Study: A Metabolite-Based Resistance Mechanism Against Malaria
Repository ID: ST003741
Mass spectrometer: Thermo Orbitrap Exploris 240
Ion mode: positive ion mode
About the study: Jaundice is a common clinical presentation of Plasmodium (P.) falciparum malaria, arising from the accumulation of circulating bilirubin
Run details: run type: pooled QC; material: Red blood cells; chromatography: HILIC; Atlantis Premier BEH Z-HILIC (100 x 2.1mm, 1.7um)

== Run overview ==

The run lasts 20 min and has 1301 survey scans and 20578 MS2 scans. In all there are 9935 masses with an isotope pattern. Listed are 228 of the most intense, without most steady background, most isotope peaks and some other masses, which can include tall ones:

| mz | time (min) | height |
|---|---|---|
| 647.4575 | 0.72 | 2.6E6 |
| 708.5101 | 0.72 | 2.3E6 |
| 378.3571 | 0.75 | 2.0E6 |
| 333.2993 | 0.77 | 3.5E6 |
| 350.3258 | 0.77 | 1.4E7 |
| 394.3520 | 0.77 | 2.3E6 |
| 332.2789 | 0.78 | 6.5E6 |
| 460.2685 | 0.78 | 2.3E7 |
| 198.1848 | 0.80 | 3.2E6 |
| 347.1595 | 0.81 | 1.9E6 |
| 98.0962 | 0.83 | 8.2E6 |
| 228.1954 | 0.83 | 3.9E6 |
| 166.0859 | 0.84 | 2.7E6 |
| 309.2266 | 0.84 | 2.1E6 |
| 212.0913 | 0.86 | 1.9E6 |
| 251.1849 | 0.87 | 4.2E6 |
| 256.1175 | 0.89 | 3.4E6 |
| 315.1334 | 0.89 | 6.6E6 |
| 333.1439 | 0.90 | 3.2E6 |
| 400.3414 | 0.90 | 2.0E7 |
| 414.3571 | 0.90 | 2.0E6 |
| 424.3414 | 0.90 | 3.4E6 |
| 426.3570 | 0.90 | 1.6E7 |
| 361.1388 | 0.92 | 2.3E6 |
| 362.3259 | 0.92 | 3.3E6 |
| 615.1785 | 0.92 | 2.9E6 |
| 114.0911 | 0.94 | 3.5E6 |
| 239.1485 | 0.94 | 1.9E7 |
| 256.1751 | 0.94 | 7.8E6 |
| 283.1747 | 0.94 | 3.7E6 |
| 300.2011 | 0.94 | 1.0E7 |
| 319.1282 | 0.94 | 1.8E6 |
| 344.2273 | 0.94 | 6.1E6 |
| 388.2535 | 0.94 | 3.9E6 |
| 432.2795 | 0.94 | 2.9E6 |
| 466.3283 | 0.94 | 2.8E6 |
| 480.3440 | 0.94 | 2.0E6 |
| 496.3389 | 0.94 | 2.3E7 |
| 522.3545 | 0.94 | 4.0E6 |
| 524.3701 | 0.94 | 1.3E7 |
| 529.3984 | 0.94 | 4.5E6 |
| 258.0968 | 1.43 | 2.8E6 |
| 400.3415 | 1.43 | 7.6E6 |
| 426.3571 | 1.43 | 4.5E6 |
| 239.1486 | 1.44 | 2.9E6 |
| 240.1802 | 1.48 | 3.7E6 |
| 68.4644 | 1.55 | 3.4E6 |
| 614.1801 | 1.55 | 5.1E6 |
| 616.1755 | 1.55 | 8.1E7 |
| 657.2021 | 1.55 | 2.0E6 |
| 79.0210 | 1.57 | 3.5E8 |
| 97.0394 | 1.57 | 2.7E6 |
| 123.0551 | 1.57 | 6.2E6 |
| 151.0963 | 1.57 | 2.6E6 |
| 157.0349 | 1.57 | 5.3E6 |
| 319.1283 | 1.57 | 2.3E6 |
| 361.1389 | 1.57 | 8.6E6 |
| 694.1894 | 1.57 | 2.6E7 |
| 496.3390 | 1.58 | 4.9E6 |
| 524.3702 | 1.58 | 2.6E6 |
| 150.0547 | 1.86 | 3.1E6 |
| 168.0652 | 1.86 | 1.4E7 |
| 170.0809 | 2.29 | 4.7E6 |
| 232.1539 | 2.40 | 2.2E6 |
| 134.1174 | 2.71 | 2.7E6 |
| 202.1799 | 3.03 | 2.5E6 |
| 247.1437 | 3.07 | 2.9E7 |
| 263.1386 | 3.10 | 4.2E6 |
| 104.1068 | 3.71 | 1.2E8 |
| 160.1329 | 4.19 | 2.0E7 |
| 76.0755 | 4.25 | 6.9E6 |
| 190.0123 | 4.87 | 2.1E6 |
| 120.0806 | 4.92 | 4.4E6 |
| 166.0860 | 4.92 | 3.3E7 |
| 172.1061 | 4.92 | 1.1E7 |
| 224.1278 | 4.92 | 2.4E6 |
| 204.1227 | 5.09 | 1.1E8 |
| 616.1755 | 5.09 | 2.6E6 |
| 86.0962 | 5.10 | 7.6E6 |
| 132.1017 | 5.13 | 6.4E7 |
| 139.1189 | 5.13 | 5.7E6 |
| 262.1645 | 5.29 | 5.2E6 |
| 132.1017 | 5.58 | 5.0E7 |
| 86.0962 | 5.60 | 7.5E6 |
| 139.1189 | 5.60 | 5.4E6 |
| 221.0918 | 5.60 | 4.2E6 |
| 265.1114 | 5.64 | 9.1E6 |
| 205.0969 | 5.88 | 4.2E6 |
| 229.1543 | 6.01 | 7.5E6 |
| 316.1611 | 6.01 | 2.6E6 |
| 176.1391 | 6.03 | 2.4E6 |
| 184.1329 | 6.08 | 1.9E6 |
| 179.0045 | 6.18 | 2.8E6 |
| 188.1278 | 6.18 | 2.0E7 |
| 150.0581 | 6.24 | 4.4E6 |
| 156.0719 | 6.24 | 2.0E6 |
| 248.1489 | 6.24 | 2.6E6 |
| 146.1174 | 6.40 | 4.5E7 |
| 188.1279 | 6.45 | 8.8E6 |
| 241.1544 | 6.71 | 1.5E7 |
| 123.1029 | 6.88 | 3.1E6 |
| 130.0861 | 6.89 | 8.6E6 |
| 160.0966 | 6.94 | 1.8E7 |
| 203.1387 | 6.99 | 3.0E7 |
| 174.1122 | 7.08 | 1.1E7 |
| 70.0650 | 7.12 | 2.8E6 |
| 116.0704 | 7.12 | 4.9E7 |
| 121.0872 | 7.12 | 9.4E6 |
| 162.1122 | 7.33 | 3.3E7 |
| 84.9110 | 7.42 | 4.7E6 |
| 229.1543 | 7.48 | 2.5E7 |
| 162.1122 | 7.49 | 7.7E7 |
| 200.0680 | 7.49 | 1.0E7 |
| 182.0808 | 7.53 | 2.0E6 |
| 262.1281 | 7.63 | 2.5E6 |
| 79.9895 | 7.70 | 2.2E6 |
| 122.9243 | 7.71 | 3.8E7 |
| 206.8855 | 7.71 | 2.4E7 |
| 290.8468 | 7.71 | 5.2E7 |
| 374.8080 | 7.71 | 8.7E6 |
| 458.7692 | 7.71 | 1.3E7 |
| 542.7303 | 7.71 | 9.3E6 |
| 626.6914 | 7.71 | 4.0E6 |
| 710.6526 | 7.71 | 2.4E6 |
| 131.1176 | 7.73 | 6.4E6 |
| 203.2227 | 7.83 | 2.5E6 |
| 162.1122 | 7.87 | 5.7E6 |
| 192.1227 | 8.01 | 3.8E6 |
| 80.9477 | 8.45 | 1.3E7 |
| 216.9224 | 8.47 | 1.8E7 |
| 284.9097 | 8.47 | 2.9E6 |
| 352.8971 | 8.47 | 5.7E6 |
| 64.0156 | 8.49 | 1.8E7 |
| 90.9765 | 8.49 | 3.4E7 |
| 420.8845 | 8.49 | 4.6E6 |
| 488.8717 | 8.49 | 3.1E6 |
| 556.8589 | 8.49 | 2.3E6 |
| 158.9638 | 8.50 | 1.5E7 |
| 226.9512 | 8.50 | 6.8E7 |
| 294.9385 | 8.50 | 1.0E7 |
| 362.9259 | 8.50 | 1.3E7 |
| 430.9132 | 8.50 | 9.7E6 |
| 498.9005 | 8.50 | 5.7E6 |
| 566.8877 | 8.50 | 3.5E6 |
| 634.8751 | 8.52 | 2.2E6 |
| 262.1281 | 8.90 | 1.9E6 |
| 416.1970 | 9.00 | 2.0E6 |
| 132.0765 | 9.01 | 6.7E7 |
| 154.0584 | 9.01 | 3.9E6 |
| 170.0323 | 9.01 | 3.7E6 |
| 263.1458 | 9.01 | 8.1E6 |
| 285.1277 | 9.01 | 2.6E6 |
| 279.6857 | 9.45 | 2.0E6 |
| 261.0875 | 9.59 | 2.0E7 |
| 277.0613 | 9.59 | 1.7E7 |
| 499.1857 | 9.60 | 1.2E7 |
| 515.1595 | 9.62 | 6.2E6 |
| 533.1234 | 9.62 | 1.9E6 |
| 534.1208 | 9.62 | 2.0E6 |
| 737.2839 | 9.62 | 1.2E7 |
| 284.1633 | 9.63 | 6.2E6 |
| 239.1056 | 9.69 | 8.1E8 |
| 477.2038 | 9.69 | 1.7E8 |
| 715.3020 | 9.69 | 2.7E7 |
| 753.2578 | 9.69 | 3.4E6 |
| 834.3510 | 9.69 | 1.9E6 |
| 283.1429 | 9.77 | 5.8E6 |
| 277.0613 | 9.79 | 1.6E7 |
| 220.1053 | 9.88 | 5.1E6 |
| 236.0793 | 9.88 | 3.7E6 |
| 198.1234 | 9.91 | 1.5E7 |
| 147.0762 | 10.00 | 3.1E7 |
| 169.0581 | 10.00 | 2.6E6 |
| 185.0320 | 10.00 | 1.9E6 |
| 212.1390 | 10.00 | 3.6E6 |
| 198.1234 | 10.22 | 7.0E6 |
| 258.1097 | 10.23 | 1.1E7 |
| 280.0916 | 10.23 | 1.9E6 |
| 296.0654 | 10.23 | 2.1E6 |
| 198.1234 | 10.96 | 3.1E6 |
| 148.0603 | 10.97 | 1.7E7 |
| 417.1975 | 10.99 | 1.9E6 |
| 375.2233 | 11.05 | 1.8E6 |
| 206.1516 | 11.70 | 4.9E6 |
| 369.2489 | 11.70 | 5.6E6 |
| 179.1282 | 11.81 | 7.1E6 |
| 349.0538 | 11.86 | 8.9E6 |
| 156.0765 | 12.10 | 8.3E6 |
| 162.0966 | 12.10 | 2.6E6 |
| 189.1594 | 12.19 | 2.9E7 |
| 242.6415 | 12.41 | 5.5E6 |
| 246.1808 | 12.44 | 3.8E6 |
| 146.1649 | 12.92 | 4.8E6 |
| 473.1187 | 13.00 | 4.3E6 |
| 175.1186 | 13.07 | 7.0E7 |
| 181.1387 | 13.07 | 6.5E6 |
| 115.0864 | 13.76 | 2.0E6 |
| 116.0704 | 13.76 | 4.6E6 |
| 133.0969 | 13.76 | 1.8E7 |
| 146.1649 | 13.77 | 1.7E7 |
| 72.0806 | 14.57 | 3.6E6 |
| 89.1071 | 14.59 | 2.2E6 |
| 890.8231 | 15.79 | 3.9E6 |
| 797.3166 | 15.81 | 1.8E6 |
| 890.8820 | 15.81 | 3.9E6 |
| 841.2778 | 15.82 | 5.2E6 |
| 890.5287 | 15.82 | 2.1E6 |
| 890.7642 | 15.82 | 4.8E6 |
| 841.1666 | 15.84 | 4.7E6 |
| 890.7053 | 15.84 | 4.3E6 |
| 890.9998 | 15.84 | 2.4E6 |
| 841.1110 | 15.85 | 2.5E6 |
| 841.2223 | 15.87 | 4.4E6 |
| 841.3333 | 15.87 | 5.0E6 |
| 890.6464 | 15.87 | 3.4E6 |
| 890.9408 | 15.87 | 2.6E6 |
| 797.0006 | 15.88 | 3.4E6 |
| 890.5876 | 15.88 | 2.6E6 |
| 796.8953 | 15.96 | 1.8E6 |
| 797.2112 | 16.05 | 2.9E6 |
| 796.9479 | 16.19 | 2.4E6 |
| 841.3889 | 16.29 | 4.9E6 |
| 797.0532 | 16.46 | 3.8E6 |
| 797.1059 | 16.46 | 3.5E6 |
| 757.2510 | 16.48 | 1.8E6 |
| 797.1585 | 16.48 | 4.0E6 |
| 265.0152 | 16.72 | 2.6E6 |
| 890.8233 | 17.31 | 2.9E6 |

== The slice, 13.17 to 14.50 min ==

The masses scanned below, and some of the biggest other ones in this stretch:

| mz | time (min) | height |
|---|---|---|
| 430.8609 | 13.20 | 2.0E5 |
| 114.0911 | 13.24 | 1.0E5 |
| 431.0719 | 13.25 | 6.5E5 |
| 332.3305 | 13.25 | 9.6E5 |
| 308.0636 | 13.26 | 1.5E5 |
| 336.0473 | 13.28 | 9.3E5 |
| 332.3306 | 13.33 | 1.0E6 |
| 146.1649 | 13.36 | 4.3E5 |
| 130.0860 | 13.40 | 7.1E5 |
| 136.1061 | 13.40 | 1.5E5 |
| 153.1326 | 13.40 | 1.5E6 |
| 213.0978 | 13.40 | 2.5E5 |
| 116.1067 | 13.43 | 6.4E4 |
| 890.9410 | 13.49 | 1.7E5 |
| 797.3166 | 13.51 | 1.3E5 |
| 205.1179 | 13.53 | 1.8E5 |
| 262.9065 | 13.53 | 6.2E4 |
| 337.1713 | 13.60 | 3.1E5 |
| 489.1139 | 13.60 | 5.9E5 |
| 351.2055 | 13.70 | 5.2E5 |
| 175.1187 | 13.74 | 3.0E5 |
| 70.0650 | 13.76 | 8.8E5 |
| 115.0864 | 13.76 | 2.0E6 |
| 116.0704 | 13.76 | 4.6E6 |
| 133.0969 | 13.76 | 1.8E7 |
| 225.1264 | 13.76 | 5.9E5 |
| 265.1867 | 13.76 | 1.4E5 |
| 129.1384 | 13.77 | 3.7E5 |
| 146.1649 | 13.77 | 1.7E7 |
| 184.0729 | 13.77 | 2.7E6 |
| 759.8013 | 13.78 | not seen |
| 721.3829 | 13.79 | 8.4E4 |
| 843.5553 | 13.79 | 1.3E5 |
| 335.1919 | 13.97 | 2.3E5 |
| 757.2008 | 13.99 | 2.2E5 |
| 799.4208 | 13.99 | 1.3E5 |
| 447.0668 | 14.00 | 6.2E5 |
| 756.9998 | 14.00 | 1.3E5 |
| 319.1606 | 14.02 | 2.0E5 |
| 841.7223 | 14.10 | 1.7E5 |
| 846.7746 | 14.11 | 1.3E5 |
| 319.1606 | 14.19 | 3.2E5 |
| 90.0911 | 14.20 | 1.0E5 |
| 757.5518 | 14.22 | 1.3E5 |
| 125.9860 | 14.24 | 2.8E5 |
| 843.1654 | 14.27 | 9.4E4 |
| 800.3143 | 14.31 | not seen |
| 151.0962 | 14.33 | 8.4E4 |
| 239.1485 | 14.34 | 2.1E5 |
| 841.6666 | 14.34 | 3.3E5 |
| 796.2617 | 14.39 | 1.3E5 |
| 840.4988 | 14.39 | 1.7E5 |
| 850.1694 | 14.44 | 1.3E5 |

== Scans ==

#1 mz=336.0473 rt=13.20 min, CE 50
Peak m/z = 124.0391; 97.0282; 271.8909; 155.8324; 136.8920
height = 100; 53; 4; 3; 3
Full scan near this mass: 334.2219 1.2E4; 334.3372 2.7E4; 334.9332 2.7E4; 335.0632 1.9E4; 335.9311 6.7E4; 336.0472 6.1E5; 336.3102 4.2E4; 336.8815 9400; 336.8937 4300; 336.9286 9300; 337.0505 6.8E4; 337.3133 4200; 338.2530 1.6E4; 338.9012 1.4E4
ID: Best structure, with high confidence: nicotinate mononucleotide, O=C([O-])c1ccc[n+](C2OC(COP(=O)(O)O)C(O)C2O)c1 (C11H14NO9P, [M+H]+). Confidence 0.95. Class: Pyrimidine nucleotides.
Peak assignments:
m/z 97.0282 C5H5O2+
m/z 124.0391 C6H6NO2+ (piece *[n+]1cccc(C(=O)[O-])c1)
Structure candidates for C11H14NO9P [M+H]+, most likely first:
nicotinate mononucleotide, O=C([O-])c1ccc[n+](C2OC(COP(=O)(O)O)C(O)C2O)c1: 0.95
none of these: 0.05

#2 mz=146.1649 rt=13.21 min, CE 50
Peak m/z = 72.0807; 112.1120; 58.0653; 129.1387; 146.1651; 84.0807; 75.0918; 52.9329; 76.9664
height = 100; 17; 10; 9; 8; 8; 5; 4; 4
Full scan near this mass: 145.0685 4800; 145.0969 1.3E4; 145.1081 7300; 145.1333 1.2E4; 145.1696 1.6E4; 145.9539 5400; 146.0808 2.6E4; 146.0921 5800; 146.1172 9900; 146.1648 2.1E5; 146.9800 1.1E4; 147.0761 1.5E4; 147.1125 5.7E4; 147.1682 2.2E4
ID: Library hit: spermidine; C7H19N3; [M+H]+; C(CN)CCNCCCN. Compound class: Organonitrogen compounds.
Peak assignments:
m/z 58.0653 C3H8N+ loss of C4H12N2
m/z 72.0807 C4H10N+ (piece *CCCCN)
m/z 75.0918 C3H11N2+ loss of C4H9N
m/z 129.1387 C7H17N2+ loss of NH3
m/z 146.1651 C7H20N3+ precursor

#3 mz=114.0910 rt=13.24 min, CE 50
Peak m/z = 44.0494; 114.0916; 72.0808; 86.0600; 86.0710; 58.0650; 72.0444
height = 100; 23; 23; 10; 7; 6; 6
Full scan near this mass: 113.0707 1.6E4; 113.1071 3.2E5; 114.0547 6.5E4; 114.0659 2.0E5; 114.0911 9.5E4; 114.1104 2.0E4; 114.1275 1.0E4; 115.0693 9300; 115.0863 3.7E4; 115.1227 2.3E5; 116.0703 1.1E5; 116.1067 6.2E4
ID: The ion is C6H12NO+. Confidence 0.97.
Peak assignments:
m/z 44.0494 C2H6N+ loss of C4H6O
m/z 58.0650 C3H8N+ loss of C3H4O
m/z 72.0444 C3H6NO+ loss of C3H6
m/z 72.0808 C4H10N+ loss of C2H2O
m/z 86.0600 C4H8NO+ loss of C2H4
m/z 114.0916 C6H12NO+ precursor

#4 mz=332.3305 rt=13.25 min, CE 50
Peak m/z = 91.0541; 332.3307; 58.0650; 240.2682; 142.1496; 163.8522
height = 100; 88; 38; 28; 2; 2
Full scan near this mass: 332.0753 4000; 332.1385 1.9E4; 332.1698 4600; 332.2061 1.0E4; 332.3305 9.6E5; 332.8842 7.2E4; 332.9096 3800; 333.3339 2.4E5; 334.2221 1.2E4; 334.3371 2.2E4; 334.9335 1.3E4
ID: Benzyl-dimethyl-tetradecylammonium, CCCCCCCCCCCCCC[N+](C)(C)Cc1ccccc1 or a close isomer (C23H42N, [M]+). Confidence 0.97. Class: Benzene and substituted derivatives.
Peak assignments:
m/z 58.0650 C3H8N+
m/z 91.0541 C7H7+
m/z 240.2682 C16H34N+ loss of C7H8
m/z 332.3307 C23H42N+ precursor

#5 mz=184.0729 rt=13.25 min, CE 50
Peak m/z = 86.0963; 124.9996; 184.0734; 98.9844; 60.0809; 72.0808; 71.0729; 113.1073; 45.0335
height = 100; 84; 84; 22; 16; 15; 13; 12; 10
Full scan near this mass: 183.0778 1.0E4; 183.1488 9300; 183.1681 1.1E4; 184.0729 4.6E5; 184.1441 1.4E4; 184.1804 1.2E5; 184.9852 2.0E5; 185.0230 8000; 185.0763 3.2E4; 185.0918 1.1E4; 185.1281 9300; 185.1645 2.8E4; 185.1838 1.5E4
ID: The ion is C5H15NO4P+. Confidence 1.00.
Peak assignments:
m/z 45.0335 C2H5O+
m/z 60.0809 C3H10N+
m/z 72.0808 C4H10N+
m/z 86.0963 C5H12N+ loss of H3PO4
m/z 98.9844 H4O4P+ loss of C5H11N
m/z 124.9996 C2H6O4P+ loss of C3H9N
m/z 184.0734 C5H15NO4P+ precursor

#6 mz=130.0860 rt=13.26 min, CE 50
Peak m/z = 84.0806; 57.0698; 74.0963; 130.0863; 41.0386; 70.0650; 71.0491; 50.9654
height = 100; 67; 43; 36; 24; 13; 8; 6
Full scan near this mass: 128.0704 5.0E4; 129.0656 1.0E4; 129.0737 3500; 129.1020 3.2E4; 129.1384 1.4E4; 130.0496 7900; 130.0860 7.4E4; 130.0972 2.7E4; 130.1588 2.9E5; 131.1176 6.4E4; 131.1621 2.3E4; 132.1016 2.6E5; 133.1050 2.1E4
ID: C6H12NO2+; most likely C6H11NO2 as [M+H]+. No structure assigned. Confidence 0.96.
Peak assignments:
m/z 41.0386 C3H5+ loss of C3H7NO2
m/z 57.0698 C4H9+ loss of C2H3NO2
m/z 70.0650 C4H8N+ loss of C2H4O2
m/z 71.0491 C4H7O+ loss of C2H5NO
m/z 74.0963 C4H12N+ loss of C2O2
m/z 84.0806 C5H10N+ loss of CH2O2
m/z 130.0863 C6H12NO2+ precursor
Structure candidates for C6H11NO2 [M+H]+, most likely first:
Pipecolic acid, O=C(O)C1CCCCN1: 0.21
2-imino-4-methylpentanoic acid, CC(C)CC(=N)C(=O)O: 0.03
none of these: 0.76

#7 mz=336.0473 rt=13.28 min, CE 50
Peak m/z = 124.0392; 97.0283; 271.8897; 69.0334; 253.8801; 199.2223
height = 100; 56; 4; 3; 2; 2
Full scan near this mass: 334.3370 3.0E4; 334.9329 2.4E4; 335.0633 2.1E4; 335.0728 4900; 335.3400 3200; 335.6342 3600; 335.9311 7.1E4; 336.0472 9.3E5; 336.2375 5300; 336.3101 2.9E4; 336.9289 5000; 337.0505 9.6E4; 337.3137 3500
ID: Best structure, with high confidence: nicotinate mononucleotide, O=C([O-])c1ccc[n+](C2OC(COP(=O)(O)O)C(O)C2O)c1 (C11H14NO9P, [M+H]+). Confidence 0.95. Class: Pyrimidine nucleotides.
Peak assignments:
m/z 97.0283 C5H5O2+
m/z 124.0392 C6H6NO2+ (piece *[n+]1cccc(C(=O)[O-])c1)
Structure candidates for C11H14NO9P [M+H]+, most likely first:
nicotinate mononucleotide, O=C([O-])c1ccc[n+](C2OC(COP(=O)(O)O)C(O)C2O)c1: 0.95
none of these: 0.05

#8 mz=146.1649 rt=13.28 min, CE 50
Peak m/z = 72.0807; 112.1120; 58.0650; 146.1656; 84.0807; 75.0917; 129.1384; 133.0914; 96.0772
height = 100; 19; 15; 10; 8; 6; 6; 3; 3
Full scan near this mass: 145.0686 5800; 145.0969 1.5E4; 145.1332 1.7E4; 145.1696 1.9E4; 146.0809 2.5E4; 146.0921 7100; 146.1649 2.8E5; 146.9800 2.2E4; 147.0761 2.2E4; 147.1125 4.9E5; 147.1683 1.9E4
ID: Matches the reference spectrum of spermidine. Formula C7H19N3, ion [M+H]+, structure NCCCCNCCCN. Compound class: Organic nitrogen compounds / Organonitrogen compounds.
Peak assignments:
m/z 58.0650 C3H8N+ loss of C4H12N2
m/z 72.0807 C4H10N+ (piece *CCCCN)
m/z 75.0917 C3H11N2+ loss of C4H9N
m/z 129.1384 C7H17N2+ loss of NH3
m/z 146.1656 C7H20N3+ precursor

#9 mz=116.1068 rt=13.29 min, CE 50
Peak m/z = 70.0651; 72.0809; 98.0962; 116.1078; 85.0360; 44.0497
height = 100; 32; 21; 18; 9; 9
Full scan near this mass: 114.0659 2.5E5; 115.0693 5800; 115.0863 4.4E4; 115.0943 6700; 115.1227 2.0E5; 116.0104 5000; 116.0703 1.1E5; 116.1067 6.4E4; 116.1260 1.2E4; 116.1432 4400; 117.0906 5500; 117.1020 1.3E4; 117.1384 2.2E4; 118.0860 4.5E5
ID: The ion is C6H14NO+. Confidence 1.00.
Peak assignments:
m/z 44.0497 C2H6N+ loss of C4H8O
m/z 70.0651 C4H8N+ loss of C2H6O
m/z 72.0809 C4H10N+ loss of C2H4O
m/z 98.0962 C6H12N+ loss of H2O
m/z 116.1078 C6H14NO+ precursor

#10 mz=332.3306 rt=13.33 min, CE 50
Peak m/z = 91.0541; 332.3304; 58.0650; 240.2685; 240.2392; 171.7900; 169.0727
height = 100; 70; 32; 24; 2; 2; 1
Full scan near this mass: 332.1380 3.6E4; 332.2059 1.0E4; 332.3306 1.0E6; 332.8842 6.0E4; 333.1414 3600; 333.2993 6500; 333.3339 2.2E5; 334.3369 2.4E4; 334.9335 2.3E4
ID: The ion is C23H42N+. Confidence 1.00. Class: Benzene and substituted derivatives.
Peak assignments:
m/z 58.0650 C3H8N+
m/z 91.0541 C7H7+
m/z 240.2685 C16H34N+ loss of C7H8
m/z 332.3304 C23H42N+ precursor

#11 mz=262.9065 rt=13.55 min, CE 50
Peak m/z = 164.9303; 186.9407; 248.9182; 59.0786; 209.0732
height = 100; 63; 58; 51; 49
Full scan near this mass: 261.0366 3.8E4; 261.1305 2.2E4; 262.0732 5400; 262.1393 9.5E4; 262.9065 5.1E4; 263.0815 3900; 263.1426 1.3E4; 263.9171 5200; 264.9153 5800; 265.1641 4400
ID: Likely inorganic or metal-containing ion. Confidence 0.65.

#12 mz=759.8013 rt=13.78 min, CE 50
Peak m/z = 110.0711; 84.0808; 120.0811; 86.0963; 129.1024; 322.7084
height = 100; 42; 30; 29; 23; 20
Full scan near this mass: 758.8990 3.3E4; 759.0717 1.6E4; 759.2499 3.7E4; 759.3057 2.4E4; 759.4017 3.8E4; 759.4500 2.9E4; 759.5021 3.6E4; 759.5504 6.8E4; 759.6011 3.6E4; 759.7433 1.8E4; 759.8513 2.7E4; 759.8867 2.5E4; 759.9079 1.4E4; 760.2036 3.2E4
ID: Low-mass fragments fit 129.1024 C6H13N2O+, 120.0811 C8H10N+, 110.0711 C5H8N3+, 86.0963 C5H12N+, 84.0808 C5H10N+. Often a marker: 120.0811 (phenylalanine immonium), 110.0711 (histidine immonium), 86.0963 (leucine or isoleucine immonium); isomers are possible.

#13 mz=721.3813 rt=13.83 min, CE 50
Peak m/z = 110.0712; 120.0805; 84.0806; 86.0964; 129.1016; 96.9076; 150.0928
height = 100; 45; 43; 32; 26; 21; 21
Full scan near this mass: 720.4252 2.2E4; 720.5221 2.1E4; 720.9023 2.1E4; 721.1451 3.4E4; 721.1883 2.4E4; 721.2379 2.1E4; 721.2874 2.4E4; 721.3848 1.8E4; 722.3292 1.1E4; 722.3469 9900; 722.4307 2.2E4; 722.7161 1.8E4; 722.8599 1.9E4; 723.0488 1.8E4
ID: Low-mass fragments fit 120.0805 C8H10N+, 110.0712 C5H8N3+, 86.0964 C5H12N+, 84.0806 C5H10N+. Often a marker: 120.0805 (phenylalanine immonium), 110.0712 (histidine immonium), 86.0964 (leucine or isoleucine immonium); isomers are possible. The spectrum may be mixed.

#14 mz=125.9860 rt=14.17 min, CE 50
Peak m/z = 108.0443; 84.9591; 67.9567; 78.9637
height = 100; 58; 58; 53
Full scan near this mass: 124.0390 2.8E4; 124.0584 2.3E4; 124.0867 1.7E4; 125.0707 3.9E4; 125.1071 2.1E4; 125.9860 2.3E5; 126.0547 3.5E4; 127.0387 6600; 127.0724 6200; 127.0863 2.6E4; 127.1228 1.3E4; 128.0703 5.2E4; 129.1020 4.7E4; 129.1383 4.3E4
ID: Likely inorganic or metal-containing ion. Confidence 0.65.

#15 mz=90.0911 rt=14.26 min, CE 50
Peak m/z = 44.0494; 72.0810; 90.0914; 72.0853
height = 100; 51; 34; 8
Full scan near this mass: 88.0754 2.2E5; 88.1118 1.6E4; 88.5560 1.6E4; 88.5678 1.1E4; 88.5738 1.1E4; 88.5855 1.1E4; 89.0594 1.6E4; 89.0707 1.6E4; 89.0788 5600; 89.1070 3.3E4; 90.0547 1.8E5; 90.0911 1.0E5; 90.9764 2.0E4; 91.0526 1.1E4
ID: C4H12NO+; most likely C4H11NO as [M+H]+. No structure assigned. Confidence 0.86. The spectrum may be mixed.
Peak assignments:
m/z 44.0494 C2H6N+ loss of C2H6O
m/z 72.0810 C4H10N+ loss of H2O
m/z 90.0914 C4H12NO+ precursor
Structure candidates for C4H11NO [M+H]+, most likely first:
Dimethylethanolamine, CN(C)CCO: 0.41
2-(ethylamino)ethanol, CCNCCO: 0.05
none of these: 0.54

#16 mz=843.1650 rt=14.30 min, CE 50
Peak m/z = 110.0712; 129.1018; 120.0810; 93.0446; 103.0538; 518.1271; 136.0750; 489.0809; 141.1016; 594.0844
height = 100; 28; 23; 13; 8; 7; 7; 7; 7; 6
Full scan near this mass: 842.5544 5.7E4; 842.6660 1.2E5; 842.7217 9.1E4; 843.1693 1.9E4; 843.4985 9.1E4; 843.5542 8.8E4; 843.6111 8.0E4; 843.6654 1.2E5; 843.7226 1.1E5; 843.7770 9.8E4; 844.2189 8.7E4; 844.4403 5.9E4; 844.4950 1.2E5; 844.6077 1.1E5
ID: Low-mass fragments fit 129.1018 C6H13N2O+, 120.0810 C8H10N+, 110.0712 C5H8N3+, 103.0538 C8H7+, 93.0446 C5H5N2+. Often a marker: 120.0810 (phenylalanine immonium), 110.0712 (histidine immonium); isomers are possible. The spectrum may be mixed.

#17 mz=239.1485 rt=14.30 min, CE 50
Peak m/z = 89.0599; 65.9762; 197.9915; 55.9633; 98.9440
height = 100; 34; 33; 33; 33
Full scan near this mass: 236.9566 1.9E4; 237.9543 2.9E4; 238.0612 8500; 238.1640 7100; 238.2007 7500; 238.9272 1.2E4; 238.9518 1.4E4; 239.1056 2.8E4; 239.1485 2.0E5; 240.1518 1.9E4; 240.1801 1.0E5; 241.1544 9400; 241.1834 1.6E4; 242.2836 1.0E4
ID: The ion is C10H23O6+.

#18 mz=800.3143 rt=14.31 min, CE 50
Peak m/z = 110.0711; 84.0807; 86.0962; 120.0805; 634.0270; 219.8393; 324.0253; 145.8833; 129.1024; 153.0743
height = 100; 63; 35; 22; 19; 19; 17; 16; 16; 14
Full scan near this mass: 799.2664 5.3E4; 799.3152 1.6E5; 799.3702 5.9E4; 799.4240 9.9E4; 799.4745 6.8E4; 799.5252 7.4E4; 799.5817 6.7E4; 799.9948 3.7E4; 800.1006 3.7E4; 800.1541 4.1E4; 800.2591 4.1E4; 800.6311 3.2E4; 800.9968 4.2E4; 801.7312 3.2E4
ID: Low-mass fragments fit 129.1024 C6H13N2O+, 120.0805 C8H10N+, 110.0711 C5H8N3+, 86.0962 C5H12N+, 84.0807 C5H10N+. Often a marker: 120.0805 (phenylalanine immonium), 110.0711 (histidine immonium), 86.0962 (leucine or isoleucine immonium); isomers are possible.

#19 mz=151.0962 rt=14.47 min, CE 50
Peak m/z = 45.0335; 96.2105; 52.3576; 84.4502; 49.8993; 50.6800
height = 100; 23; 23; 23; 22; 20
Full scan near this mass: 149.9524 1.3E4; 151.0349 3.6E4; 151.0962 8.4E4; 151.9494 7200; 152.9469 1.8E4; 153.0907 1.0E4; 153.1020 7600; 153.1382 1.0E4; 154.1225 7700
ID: The ion is C6H15O4+. This scan alone may not settle the call. Some main peaks are unassigned, so the spectrum may be mixed.

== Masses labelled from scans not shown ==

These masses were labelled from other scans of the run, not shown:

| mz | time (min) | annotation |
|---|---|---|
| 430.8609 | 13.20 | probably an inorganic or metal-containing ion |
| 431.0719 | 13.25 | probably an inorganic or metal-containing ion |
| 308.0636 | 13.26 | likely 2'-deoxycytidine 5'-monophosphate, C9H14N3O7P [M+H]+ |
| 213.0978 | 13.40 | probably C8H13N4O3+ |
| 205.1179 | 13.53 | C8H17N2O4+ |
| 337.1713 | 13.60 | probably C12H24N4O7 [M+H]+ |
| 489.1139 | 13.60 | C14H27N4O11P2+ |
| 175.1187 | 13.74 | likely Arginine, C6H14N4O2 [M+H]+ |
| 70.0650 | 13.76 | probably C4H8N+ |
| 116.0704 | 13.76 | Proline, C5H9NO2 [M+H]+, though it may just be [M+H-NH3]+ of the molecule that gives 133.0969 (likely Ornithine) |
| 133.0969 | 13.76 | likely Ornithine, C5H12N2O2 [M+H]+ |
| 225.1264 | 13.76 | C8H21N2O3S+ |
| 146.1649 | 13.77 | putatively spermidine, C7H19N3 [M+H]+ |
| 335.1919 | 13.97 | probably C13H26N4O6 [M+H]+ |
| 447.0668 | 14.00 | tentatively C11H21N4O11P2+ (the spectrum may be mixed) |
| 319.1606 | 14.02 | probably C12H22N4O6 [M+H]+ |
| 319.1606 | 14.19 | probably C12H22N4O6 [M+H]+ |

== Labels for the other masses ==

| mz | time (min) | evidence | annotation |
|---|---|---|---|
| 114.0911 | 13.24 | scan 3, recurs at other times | C6H12NO+ (perhaps background, or a peak's tail) |
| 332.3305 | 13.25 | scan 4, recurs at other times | Benzyl-dimethyl-tetradecylammonium or an isomer, C23H42N [M]+, usually a lab contaminant (perhaps background, or a peak's tail) |
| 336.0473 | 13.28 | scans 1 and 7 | nicotinate mononucleotide, C11H14NO9P [M+H]+ |
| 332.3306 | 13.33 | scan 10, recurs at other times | C23H42N+ (perhaps background, or a peak's tail) |
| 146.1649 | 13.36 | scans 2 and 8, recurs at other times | putatively spermidine, C7H19N3 [M+H]+ (perhaps background, or a peak's tail) |
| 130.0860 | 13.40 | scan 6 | probably C6H11NO2 [M+H]+ |
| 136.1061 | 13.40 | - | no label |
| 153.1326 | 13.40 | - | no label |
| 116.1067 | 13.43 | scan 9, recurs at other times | C6H14NO+ (perhaps background, or a peak's tail) |
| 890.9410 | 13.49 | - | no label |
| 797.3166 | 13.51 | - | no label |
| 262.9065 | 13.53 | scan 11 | probably an inorganic or metal-containing ion |
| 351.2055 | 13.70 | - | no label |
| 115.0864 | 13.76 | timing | probably [M+H-H2O]+ of the molecule that gives 133.0969 (likely Ornithine) |
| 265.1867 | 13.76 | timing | probably [2M+H]+ of the molecule that gives 133.0969 (likely Ornithine) |
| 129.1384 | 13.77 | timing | probably [M+H-NH3]+ of the molecule that gives 146.1649 (putatively spermidine) |
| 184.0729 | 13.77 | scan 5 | C5H15NO4P+ |
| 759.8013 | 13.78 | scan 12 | no label |
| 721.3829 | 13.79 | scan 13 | no label |
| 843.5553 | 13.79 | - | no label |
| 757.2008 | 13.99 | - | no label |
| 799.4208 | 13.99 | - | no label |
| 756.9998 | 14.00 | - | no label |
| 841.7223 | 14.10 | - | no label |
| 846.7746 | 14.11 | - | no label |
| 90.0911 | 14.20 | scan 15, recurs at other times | probably C4H11NO [M+H]+ (the spectrum may be mixed) (perhaps background, or a peak's tail) |
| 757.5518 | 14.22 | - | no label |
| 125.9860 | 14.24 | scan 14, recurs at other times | probably an inorganic or metal-containing ion (perhaps background, or a peak's tail) |
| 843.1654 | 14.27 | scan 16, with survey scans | probably an isotope peak of 842.6651 |
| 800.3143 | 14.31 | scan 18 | no label |
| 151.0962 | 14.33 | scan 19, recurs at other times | probably C6H15O4+ (the spectrum may be mixed) (perhaps background, or a peak's tail) |
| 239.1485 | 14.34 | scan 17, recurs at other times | probably C10H23O6+ (perhaps background, or a peak's tail) |
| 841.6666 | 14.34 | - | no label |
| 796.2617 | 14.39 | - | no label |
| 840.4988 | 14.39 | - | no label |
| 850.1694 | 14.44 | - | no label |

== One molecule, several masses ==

- At 13.76 min, 3 masses probably come from one molecule, likely Ornithine (C5H12N2O2): 133.0969 [M+H]+, 115.0864 [M+H-H2O]+ and 265.1867 [2M+H]+.
- At 13.77 min, 2 masses probably come from one molecule, putatively spermidine (C7H19N3): 146.1649 [M+H]+ and 129.1384 [M+H-NH3]+.